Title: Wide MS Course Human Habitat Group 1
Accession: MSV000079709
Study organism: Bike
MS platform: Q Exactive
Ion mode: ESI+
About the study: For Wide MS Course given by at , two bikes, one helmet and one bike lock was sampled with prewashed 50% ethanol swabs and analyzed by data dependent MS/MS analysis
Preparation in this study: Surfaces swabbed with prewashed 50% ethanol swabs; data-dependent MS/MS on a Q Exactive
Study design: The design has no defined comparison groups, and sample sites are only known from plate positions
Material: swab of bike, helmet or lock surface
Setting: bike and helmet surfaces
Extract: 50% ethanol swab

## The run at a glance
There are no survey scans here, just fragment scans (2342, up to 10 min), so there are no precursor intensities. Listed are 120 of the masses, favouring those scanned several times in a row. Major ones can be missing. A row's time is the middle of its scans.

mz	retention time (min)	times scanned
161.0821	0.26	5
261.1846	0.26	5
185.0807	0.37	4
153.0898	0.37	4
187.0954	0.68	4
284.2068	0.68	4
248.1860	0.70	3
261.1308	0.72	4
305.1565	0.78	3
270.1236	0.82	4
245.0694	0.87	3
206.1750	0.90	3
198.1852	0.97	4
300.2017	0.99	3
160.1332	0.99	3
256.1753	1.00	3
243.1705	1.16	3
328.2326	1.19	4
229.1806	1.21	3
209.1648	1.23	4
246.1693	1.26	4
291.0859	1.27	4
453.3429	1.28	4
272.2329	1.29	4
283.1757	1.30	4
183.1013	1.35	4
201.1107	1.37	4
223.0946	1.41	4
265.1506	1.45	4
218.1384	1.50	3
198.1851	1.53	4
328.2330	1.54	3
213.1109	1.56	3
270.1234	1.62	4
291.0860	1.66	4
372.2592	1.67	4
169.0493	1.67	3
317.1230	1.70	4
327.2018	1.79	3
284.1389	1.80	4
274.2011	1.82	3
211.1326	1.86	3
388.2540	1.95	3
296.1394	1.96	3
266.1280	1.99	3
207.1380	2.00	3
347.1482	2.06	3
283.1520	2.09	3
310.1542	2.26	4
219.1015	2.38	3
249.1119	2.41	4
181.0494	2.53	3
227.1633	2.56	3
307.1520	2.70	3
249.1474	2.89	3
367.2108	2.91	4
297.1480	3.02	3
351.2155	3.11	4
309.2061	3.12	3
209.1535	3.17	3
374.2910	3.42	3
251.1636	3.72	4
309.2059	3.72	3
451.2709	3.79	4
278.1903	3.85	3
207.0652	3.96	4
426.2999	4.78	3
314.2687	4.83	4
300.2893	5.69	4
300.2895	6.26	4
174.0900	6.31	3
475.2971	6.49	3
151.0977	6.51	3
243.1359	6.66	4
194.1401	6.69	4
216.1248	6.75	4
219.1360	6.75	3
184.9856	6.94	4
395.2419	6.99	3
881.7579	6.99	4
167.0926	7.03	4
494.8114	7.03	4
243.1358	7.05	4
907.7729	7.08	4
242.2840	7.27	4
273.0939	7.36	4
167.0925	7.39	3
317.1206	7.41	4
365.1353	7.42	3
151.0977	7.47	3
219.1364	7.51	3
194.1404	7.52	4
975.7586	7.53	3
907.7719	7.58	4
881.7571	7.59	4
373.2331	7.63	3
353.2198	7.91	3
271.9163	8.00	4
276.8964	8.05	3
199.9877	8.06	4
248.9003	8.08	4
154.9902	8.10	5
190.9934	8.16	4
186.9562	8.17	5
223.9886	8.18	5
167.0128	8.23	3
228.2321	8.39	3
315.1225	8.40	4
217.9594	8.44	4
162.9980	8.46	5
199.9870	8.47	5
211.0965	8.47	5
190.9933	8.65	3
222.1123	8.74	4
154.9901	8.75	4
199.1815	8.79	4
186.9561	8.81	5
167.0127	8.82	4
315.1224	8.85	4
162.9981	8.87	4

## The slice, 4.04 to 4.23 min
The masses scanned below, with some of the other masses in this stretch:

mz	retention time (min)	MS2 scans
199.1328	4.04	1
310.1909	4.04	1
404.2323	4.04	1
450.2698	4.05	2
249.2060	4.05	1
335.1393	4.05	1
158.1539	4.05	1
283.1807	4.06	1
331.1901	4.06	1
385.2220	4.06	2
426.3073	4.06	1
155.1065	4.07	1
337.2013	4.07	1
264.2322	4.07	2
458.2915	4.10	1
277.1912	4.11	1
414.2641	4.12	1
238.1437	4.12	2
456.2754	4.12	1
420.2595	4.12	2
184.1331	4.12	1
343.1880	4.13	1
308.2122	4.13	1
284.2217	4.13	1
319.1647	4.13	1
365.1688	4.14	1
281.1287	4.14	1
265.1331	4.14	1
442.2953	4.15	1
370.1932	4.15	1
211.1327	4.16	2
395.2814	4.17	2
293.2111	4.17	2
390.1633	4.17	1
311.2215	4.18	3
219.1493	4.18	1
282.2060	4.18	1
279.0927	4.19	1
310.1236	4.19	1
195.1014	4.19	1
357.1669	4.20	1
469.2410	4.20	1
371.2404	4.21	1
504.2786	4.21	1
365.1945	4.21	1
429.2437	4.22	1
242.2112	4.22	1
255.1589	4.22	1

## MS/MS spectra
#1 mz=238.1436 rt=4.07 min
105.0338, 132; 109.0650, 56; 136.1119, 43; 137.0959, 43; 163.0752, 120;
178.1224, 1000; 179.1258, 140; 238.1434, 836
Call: The ion is C13H20NO3+. Estimated probability 1.00.
Assigned peaks:
m/z 238.1434 precursor
m/z 178.1224 C11H16NO+ (C2H4O2 lost)
m/z 163.0752 C10H11O2+ (C3H9NO lost)
m/z 137.0959 C9H13O+
m/z 136.1119 C9H14N+
m/z 109.0650 C7H9O+
m/z 105.0338 C7H5O+

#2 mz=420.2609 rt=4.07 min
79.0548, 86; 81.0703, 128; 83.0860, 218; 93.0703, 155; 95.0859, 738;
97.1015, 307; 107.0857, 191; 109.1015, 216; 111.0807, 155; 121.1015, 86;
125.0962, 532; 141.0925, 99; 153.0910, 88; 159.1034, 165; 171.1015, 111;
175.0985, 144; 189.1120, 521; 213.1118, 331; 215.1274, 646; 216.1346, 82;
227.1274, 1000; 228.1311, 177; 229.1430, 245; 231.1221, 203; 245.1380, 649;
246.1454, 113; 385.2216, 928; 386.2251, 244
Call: Best ion formula, uncertain: C20H38NO8+.
Assigned peaks:
m/z 385.2216 C20H33O7+ (H2O + NH3 lost)
m/z 245.1380 C12H21O5+
m/z 231.1221 C11H19O5+
m/z 229.1430 C12H21O4+
m/z 227.1274 C12H19O4+
m/z 215.1274 C11H19O4+
m/z 213.1118 C11H17O4+
m/z 189.1120 C9H17O4+
m/z 175.0985 C11H13NO+•
m/z 171.1015 C9H15O3+
m/z 159.1034 C11H13N+•
m/z 153.0910 C9H13O2+
m/z 125.0962 C8H13O+
m/z 111.0807 C7H11O+
m/z 109.1015 C8H13+
m/z 107.0857 C8H11+
m/z 97.1015 C7H13+
m/z 95.0859 C7H11+
m/z 93.0703 C7H9+
m/z 83.0860 C6H11+
m/z 81.0703 C6H9+
m/z 79.0548 C6H7+

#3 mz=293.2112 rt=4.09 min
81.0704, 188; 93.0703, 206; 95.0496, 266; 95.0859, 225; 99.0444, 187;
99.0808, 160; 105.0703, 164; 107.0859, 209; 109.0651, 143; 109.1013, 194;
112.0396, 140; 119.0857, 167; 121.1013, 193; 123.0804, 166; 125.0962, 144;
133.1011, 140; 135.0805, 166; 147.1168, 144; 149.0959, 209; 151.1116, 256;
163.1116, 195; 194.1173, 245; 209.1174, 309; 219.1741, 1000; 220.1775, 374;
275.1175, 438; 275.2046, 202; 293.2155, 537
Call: Low-mass fragments fit 147.1168 C11H15+, 135.0805 C9H11O+, 133.1011 C10H13+, 125.0962 C8H13O+, 123.0804 C8H11O+, 119.0857 C9H11+, 109.1013 C8H13+, 109.0651 C7H9O+, 107.0859 C8H11+, 105.0703 C8H9+, 99.0808 C6H11O+, 99.0444 C5H7O2+, 95.0859 C7H11+, 95.0496 C6H7O+, 93.0703 C7H9+, 81.0704 C6H9+.

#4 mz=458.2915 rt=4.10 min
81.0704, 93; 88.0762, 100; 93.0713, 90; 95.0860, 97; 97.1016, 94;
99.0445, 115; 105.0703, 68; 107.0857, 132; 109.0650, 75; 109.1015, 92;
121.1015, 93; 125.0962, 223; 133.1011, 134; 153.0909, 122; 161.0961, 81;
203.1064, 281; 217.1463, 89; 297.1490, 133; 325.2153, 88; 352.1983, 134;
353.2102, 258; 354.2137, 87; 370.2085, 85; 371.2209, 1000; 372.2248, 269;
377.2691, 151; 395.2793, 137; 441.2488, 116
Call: Low-mass fragments fit 133.1011 C10H13+, 125.0962 C8H13O+, 109.1015 C8H13+, 109.0650 C7H9O+, 107.0857 C8H11+, 105.0703 C8H9+, 99.0445 C5H7O2+, 97.1016 C7H13+, 95.0860 C7H11+, 88.0762 C4H10NO+, 81.0704 C6H9+. Formula candidates: C27H40NO5+, score 0.23.

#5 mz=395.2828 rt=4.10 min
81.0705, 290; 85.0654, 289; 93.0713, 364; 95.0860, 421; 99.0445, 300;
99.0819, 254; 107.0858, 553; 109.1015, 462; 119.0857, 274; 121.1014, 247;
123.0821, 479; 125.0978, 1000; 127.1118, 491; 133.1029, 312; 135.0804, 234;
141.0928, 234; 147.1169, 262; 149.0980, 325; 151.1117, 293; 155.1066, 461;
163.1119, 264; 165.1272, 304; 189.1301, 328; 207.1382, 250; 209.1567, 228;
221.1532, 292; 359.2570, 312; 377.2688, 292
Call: Low-mass fragments fit 163.1119 C11H15O+, 155.1066 C9H15O2+, 151.1117 C10H15O+, 147.1169 C11H15+, 135.0804 C9H11O+, 127.1118 C8H15O+, 119.0857 C9H11+, 109.1015 C8H13+, 107.0858 C8H11+, 99.0445 C5H7O2+, 95.0860 C7H11+, 85.0654 C5H9O+, 81.0705 C6H9+.

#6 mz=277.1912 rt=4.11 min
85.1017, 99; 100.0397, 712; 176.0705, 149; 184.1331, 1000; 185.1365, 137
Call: Ion C16H25N2O2+, likely [M+H]+ of C16H24N2O2; structure open. Estimated probability 0.97.
Ranked candidates for C16H24N2O2 [M+H]+:
N-hexyl-N'-phenylbutanediamide, CCCCCCNC(=O)CCC(=O)Nc1ccccc1: 0.33
none of these: 0.67
Assigned peaks:
m/z 184.1331 C10H18NO2+ (C6H7N lost)
m/z 176.0705 C10H10NO2+
m/z 100.0397 C4H6NO2+
m/z 85.1017 C6H13+

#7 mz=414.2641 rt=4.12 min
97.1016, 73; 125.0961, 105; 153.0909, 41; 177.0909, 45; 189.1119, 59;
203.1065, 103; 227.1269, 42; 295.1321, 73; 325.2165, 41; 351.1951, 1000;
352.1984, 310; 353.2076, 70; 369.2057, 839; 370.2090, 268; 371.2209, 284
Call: Best ion formula, uncertain: C25H36NO4+. Estimated probability 0.86.
Assigned peaks:
m/z 371.2209 C23H31O4+ (C2H5N lost)
m/z 369.2057 C23H29O4+ (C2H7N lost)
m/z 351.1951 C23H27O3+
m/z 325.2165 C22H29O2+ (C3H7NO2 lost)
m/z 203.1065 C13H15O2+
m/z 189.1119 C9H17O4+
m/z 177.0909 C11H13O2+
m/z 153.0909 C9H13O2+
m/z 125.0961 C8H13O+
m/z 97.1016 C7H13+

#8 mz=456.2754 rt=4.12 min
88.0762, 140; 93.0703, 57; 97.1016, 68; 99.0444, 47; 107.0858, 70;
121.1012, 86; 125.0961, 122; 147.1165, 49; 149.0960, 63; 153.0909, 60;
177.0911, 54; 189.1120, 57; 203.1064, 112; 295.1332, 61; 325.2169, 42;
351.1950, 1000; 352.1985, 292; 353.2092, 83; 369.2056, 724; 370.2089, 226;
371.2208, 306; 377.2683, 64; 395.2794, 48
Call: Low-mass fragments fit 149.0960 C10H13O+, 125.0961 C8H13O+, 107.0858 C8H11+, 97.1016 C7H13+, 93.0703 C7H9+, 88.0762 C4H10NO+. Formula candidates: C27H38NO5+, score 0.31.

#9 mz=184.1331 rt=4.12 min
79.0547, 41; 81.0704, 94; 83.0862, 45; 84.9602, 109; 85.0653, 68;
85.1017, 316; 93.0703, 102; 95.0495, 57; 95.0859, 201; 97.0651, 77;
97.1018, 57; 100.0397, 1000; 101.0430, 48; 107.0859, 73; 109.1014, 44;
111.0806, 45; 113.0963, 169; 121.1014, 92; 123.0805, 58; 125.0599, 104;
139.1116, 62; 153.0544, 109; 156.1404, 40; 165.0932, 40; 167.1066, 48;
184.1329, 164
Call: Ion C10H18NO2+, likely [M+H]+ of C10H17NO2; structure open. Estimated probability 0.94.
Assigned peaks:
m/z 184.1329 precursor
m/z 167.1066 C10H15O2+ (NH3 lost)
m/z 139.1116 C9H15O+ (CH3NO lost)
m/z 125.0599 C7H9O2+ (C3H9N lost)
m/z 123.0805 C8H11O+ (C2H7NO lost)
m/z 113.0963 C7H13O+ (C3H5NO lost)
m/z 111.0806 C7H11O+ (C3H7NO lost)
m/z 109.1014 C8H13+ (C2H5NO2 lost)
m/z 107.0859 C8H11+ (C2H7NO2 lost)
m/z 100.0397 C4H6NO2+ (C6H12 lost)
m/z 97.1018 C7H13+ (C3H5NO2 lost)
m/z 97.0651 C6H9O+ (C4H9NO lost)
m/z 95.0859 C7H11+ (C3H7NO2 lost)
m/z 95.0495 C6H7O+ (C4H11NO lost)
m/z 93.0703 C7H9+ (C3H9NO2 lost)
m/z 85.1017 C6H13+ (C4H5NO2 lost)
m/z 85.0653 C5H9O+ (C5H9NO lost)
m/z 83.0862 C6H11+
m/z 81.0704 C6H9+
m/z 79.0547 C6H7+

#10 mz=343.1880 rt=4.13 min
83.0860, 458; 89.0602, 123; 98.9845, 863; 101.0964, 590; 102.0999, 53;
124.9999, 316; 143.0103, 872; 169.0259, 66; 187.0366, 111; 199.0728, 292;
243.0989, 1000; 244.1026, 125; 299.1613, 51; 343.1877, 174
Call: [M+H]+ of C14H31O7P; best candidate, uncertain: bis(2-butoxyethyl) 2-hydroxyethyl phosphate, CCCCOCCOP(=O)(OCCO)OCCOCCCC. Estimated probability 0.63.
Ranked candidates for C14H31O7P [M+H]+:
bis(2-butoxyethyl) 2-hydroxyethyl phosphate, CCCCOCCOP(=O)(OCCO)OCCOCCCC: 0.63
CCCCOCCOCCOP(=O)(O)OCCOCCCC (in silico): 0.05
none of these: 0.32
Assigned peaks:
m/z 343.1877 precursor
m/z 299.1613 C12H28O6P+ (C2H4O lost)
m/z 243.0989 C8H20O6P+
m/z 199.0728 C6H16O5P+
m/z 187.0366 C4H12O6P+
m/z 169.0259 C4H10O5P+
m/z 143.0103 C2H8O5P+
m/z 124.9999 C2H6O4P+
m/z 101.0964 C6H13O+
m/z 98.9845 H4O4P+
m/z 89.0602 C4H9O2+
m/z 83.0860 C6H11+

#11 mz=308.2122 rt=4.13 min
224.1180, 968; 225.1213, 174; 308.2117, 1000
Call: Ion C20H26N3+, likely [M+H]+ of C20H25N3; structure open. Estimated probability 0.85.
Assigned peaks:
m/z 308.2117 precursor
m/z 224.1180 C14H14N3+ (C6H12 lost)

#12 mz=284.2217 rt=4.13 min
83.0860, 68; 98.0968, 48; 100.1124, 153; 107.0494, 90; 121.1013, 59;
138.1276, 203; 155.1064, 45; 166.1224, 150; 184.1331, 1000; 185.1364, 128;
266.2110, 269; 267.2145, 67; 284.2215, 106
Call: Ion C16H30NO3+, likely [M+H]+ of C16H29NO3; structure open. Estimated probability 0.94. Class: Fatty Acyls.
Ranked candidates for C16H29NO3 [M+H]+:
O=C(O)CCCCCCCCC(=O)NC1CCCCC1 (in silico): 0.19
none of these: 0.81
Assigned peaks:
m/z 284.2215 precursor
m/z 266.2110 C16H28NO2+ (H2O lost)
m/z 184.1331 C10H18NO2+
m/z 166.1224 C10H16NO+
m/z 155.1064 C9H15O2+
m/z 138.1276 C9H16N+
m/z 107.0494 C7H7O+
m/z 100.1124 C6H14N+
m/z 98.0968 C6H12N+
m/z 83.0860 C6H11+

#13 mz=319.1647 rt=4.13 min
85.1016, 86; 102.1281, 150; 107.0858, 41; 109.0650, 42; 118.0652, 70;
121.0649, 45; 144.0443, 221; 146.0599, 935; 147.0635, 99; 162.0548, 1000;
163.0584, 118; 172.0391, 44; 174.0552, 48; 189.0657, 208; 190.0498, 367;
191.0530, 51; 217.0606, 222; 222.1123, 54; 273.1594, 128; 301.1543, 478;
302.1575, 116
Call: Ion C17H23N2O4+, likely [M+H]+ of C17H22N2O4; structure open. Estimated probability 0.92.
Assigned peaks:
m/z 301.1543 C17H21N2O3+ (H2O lost)
m/z 273.1594 C16H21N2O2+ (CH2O2 lost)
m/z 222.1123 C12H16NO3+ (C5H7NO lost)
m/z 217.0606 C11H9N2O3+
m/z 190.0498 C10H8NO3+
m/z 189.0657 C10H9N2O2+
m/z 174.0552 C10H8NO2+
m/z 172.0391 C10H6NO2+
m/z 162.0548 C9H8NO2+
m/z 146.0599 C9H8NO+
m/z 144.0443 C9H6NO+
m/z 121.0649 C8H9O+
m/z 118.0652 C8H8N+
m/z 109.0650 C7H9O+
m/z 107.0858 C8H11+
m/z 102.1281 C6H16N+
m/z 85.1016 C6H13+

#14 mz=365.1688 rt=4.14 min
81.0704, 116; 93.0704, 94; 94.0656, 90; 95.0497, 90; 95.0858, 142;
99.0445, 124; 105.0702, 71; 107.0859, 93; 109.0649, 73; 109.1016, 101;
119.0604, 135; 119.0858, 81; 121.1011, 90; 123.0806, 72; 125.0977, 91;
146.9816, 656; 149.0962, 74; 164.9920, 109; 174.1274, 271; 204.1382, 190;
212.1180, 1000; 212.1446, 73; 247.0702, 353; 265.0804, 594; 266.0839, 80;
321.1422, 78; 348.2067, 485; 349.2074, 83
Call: Appears at about the same time as scan 10, and together they fit one molecule, C14H31O7P, as [M+H]+ there and [M+Na]+ here. Going by this scan only: Low-mass fragments fit 174.1274 C12H16N+, 149.0962 C10H13O+, 123.0806 C8H11O+, 119.0858 C9H11+, 119.0604 C7H7N2+, 109.1016 C8H13+, 109.0649 C7H9O+, 107.0859 C8H11+, 105.0702 C8H9+, 99.0445 C5H7O2+, 95.0858 C7H11+, 95.0497 C6H7O+, 94.0656 C6H8N+, 93.0704 C7H9+, 81.0704 C6H9+.

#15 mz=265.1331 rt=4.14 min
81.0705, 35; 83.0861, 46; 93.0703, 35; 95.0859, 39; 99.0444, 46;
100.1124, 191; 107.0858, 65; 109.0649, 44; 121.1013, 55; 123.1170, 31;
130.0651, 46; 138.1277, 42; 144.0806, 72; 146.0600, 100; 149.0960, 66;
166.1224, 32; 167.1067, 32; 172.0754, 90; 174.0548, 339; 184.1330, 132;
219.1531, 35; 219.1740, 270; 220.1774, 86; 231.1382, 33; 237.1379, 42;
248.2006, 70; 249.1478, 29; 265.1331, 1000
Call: Mass differences fit CO to 237.1379. Low-mass fragments fit 144.0806 C10H10N+, 138.1277 C9H16N+, 130.0651 C9H8N+, 123.1170 C9H15+, 109.0649 C7H9O+, 107.0858 C8H11+, 100.1124 C6H14N+, 99.0444 C5H7O2+, 95.0859 C7H11+, 93.0703 C7H9+, 83.0861 C6H11+, 81.0705 C6H9+.

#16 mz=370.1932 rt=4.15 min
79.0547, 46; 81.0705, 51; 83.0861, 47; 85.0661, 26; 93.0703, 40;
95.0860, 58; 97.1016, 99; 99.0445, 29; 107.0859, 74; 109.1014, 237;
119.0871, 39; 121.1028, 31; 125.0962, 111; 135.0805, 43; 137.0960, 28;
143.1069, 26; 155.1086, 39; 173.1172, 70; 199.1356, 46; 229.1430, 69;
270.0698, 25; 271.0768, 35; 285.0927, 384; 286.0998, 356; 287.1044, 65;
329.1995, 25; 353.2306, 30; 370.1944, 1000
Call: Low-mass fragments fit 143.1069 C8H15O2+, 137.0960 C9H13O+, 135.0805 C9H11O+, 125.0962 C8H13O+, 109.1014 C8H13+, 107.0859 C8H11+, 99.0445 C5H7O2+, 97.1016 C7H13+, 95.0860 C7H11+, 93.0703 C7H9+, 83.0861 C6H11+, 81.0705 C6H9+, 79.0547 C6H7+. Formula candidates: C23H29ClNO+, score 0.12.

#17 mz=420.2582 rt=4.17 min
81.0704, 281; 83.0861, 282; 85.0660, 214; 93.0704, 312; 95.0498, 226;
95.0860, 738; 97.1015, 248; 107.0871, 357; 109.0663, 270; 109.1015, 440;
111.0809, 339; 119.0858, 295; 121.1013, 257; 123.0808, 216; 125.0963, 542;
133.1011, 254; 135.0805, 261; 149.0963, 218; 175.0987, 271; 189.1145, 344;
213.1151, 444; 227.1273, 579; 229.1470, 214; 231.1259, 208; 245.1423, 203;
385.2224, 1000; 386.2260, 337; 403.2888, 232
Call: Best ion formula, uncertain: C20H38NO8+. Estimated probability 0.75.
Assigned peaks:
m/z 385.2224 C20H33O7+ (H2O + NH3 lost)
m/z 231.1259 C14H17NO2+•
m/z 229.1470 C15H19NO+•
m/z 227.1273 C12H19O4+
m/z 213.1151 C14H15NO+•
m/z 189.1145 C12H15NO+•
m/z 175.0987 C11H13NO+•
m/z 149.0963 C10H13O+
m/z 135.0805 C9H11O+
m/z 133.1011 C10H13+
m/z 125.0963 C8H13O+
m/z 123.0808 C8H11O+
m/z 119.0858 C9H11+
m/z 111.0809 C7H11O+
m/z 109.1015 C8H13+
m/z 97.1015 C7H13+
m/z 95.0860 C7H11+
m/z 95.0498 C6H7O+
m/z 93.0704 C7H9+
m/z 83.0861 C6H11+
m/z 81.0704 C6H9+

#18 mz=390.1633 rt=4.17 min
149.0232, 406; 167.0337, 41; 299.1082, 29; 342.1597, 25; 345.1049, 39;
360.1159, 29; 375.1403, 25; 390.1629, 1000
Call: Formula candidates: C17H25N3NaO6+, score 0.12.

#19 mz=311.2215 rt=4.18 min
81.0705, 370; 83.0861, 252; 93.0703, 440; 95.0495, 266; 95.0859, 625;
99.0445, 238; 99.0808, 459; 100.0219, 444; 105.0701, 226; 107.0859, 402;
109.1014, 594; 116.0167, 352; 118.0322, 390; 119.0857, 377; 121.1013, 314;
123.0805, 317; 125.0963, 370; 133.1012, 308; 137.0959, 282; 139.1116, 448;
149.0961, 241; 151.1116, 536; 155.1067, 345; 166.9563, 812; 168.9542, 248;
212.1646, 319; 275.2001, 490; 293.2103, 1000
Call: Best ion formula, uncertain: C18H31O4+. Estimated probability 0.59.
Assigned peaks:
m/z 293.2103 C18H29O3+ (H2O lost)
m/z 275.2001 C18H27O2+ (2 H2O lost)
m/z 155.1067 C9H15O2+
m/z 151.1116 C10H15O+
m/z 149.0961 C10H13O+
m/z 139.1116 C9H15O+
m/z 137.0959 C9H13O+
m/z 133.1012 C10H13+
m/z 125.0963 C8H13O+
m/z 123.0805 C8H11O+
m/z 119.0857 C9H11+
m/z 109.1014 C8H13+
m/z 107.0859 C8H11+
m/z 105.0701 C8H9+
m/z 99.0808 C6H11O+
m/z 99.0445 C5H7O2+
m/z 95.0859 C7H11+
m/z 95.0495 C6H7O+
m/z 93.0703 C7H9+
m/z 83.0861 C6H11+
m/z 81.0705 C6H9+

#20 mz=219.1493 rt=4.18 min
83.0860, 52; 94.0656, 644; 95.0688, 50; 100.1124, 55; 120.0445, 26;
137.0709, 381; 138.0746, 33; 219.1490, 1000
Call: Likely 1-cyclohexyl-3-phenylurea, O=C(Nc1ccccc1)NC1CCCCC1 (C13H18N2O, [M+H]+). Estimated probability 0.76. Class: Benzene and substituted derivatives.
Ranked candidates for C13H18N2O [M+H]+:
1-cyclohexyl-3-phenylurea, O=C(Nc1ccccc1)NC1CCCCC1: 0.76
none of these: 0.24
Assigned peaks:
m/z 219.1490 precursor
m/z 137.0709 C7H9N2O+ (C6H10 lost)
m/z 120.0445 C7H6NO+ (C6H13N lost)
m/z 100.1124 C6H14N+
m/z 94.0656 C6H8N+
m/z 83.0860 C6H11+

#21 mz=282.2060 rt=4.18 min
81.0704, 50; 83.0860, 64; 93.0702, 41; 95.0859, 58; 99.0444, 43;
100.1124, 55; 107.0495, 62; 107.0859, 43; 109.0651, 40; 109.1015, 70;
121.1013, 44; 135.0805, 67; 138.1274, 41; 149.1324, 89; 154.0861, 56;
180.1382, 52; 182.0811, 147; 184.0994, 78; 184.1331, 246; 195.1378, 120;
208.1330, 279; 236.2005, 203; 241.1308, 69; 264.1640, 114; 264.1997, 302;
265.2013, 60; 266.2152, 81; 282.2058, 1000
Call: Ion C16H28NO3+, likely [M+H]+ of C16H27NO3; structure open. Estimated probability 0.84.
Assigned peaks:
m/z 282.2058 precursor
m/z 236.2005 C15H26NO+ (CH2O2 lost)
m/z 208.1330 C12H18NO2+ (C4H10O lost)
m/z 195.1378 C12H19O2+ (C4H9NO lost)
m/z 184.1331 C10H18NO2+ (C6H10O lost)
m/z 182.0811 C9H12NO3+
m/z 180.1382 C11H18NO+
m/z 154.0861 C8H12NO2+
m/z 149.1324 C11H17+
m/z 138.1274 C9H16N+
m/z 135.0805 C9H11O+
m/z 109.1015 C8H13+
m/z 109.0651 C7H9O+
m/z 107.0859 C8H11+
m/z 107.0495 C7H7O+
m/z 100.1124 C6H14N+
m/z 99.0444 C5H7O2+
m/z 95.0859 C7H11+
m/z 93.0702 C7H9+
m/z 83.0860 C6H11+
m/z 81.0704 C6H9+

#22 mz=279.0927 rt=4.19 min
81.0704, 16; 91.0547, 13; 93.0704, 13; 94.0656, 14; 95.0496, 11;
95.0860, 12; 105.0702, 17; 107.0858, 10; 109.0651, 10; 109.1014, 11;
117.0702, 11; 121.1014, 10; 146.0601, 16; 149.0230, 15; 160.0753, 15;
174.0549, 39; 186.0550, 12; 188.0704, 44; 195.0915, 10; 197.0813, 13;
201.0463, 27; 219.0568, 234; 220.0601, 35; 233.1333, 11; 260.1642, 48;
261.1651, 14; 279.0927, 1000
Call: Best ion formula, uncertain: C18H16OP+. This scan alone may not settle the call.

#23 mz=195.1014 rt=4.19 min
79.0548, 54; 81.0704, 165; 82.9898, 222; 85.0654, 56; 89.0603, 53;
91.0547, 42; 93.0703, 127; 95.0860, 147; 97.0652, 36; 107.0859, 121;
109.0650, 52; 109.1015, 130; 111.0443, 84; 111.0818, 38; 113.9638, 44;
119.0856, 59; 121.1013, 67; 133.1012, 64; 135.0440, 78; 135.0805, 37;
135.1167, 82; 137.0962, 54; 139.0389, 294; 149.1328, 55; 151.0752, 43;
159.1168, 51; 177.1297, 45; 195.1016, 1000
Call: Ion C11H15O3+, likely [M+H]+ of C11H14O3; structure open. Estimated probability 0.91.
Assigned peaks:
m/z 195.1016 precursor
m/z 151.0752 C9H11O2+ (C2H4O lost)
m/z 139.0389 C7H7O3+ (C4H8 lost)
m/z 137.0962 C9H13O+ (C2H2O2 lost)
m/z 135.0805 C9H11O+ (C2H4O2 lost)
m/z 135.0440 C8H7O2+ (C3H8O lost)
m/z 133.1012 C10H13+ (CH2O3 lost)
m/z 119.0856 C9H11+ (C2H4O3 lost)
m/z 111.0443 C6H7O2+ (C5H8O lost)
m/z 109.1015 C8H13+ (C3H2O3 lost)
m/z 109.0650 C7H9O+ (C4H6O2 lost)
m/z 107.0859 C8H11+ (C3H4O3 lost)
m/z 97.0652 C6H9O+ (C5H6O2 lost)
m/z 95.0860 C7H11+
m/z 93.0703 C7H9+
m/z 91.0547 C7H7+
m/z 85.0654 C5H9O+
m/z 81.0704 C6H9+
m/z 79.0548 C6H7+

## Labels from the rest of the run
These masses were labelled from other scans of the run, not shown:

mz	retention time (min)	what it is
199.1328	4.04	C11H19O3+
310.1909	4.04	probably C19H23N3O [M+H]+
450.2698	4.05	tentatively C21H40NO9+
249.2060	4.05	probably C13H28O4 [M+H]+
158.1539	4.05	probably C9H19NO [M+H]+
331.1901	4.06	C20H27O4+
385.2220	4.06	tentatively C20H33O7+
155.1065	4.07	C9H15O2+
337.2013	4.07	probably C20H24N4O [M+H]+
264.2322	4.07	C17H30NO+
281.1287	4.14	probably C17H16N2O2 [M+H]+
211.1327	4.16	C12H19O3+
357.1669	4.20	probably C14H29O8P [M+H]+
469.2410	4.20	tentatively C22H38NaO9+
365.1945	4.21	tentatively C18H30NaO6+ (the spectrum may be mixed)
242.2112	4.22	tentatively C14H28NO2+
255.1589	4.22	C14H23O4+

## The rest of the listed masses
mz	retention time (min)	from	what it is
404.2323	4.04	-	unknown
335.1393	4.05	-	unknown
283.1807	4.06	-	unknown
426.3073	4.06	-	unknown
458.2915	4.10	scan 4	unknown
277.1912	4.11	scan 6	probably C16H24N2O2 [M+H]+
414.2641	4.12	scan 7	tentatively C25H36NO4+
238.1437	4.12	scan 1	C13H20NO3+
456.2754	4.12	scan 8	unknown
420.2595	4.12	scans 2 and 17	tentatively C20H38NO8+
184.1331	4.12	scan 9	probably C10H17NO2 [M+H]+
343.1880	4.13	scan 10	tentatively bis(2-butoxyethyl) 2-hydroxyethyl phosphate, C14H31O7P [M+H]+, usually a lab contaminant
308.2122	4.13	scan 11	probably C20H25N3 [M+H]+
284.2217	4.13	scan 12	probably C16H29NO3 [M+H]+
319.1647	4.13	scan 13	probably C17H22N2O4 [M+H]+
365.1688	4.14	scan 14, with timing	probably [M+Na]+ of the molecule that gives 343.1880 (tentatively bis(2-butoxyethyl) 2-hydroxyethyl phosphate), usually a lab contaminant
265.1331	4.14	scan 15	unknown
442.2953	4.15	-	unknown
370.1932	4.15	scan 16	unknown
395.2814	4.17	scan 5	unknown
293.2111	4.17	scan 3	unknown
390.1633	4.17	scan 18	unknown
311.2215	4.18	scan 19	tentatively C18H31O4+
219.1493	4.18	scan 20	likely 1-cyclohexyl-3-phenylurea, C13H18N2O [M+H]+
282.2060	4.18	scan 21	probably C16H27NO3 [M+H]+
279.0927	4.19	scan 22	tentatively C18H16OP+
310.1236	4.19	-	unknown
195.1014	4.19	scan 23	probably C11H14O3 [M+H]+
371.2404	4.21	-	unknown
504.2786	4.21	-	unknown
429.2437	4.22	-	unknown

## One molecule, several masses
- At 4.13 min, 2 masses probably come from one molecule, tentatively bis(2-butoxyethyl) 2-hydroxyethyl phosphate (C14H31O7P), usually a lab contaminant: 343.1880 [M+H]+ and 365.1688 [M+Na]+.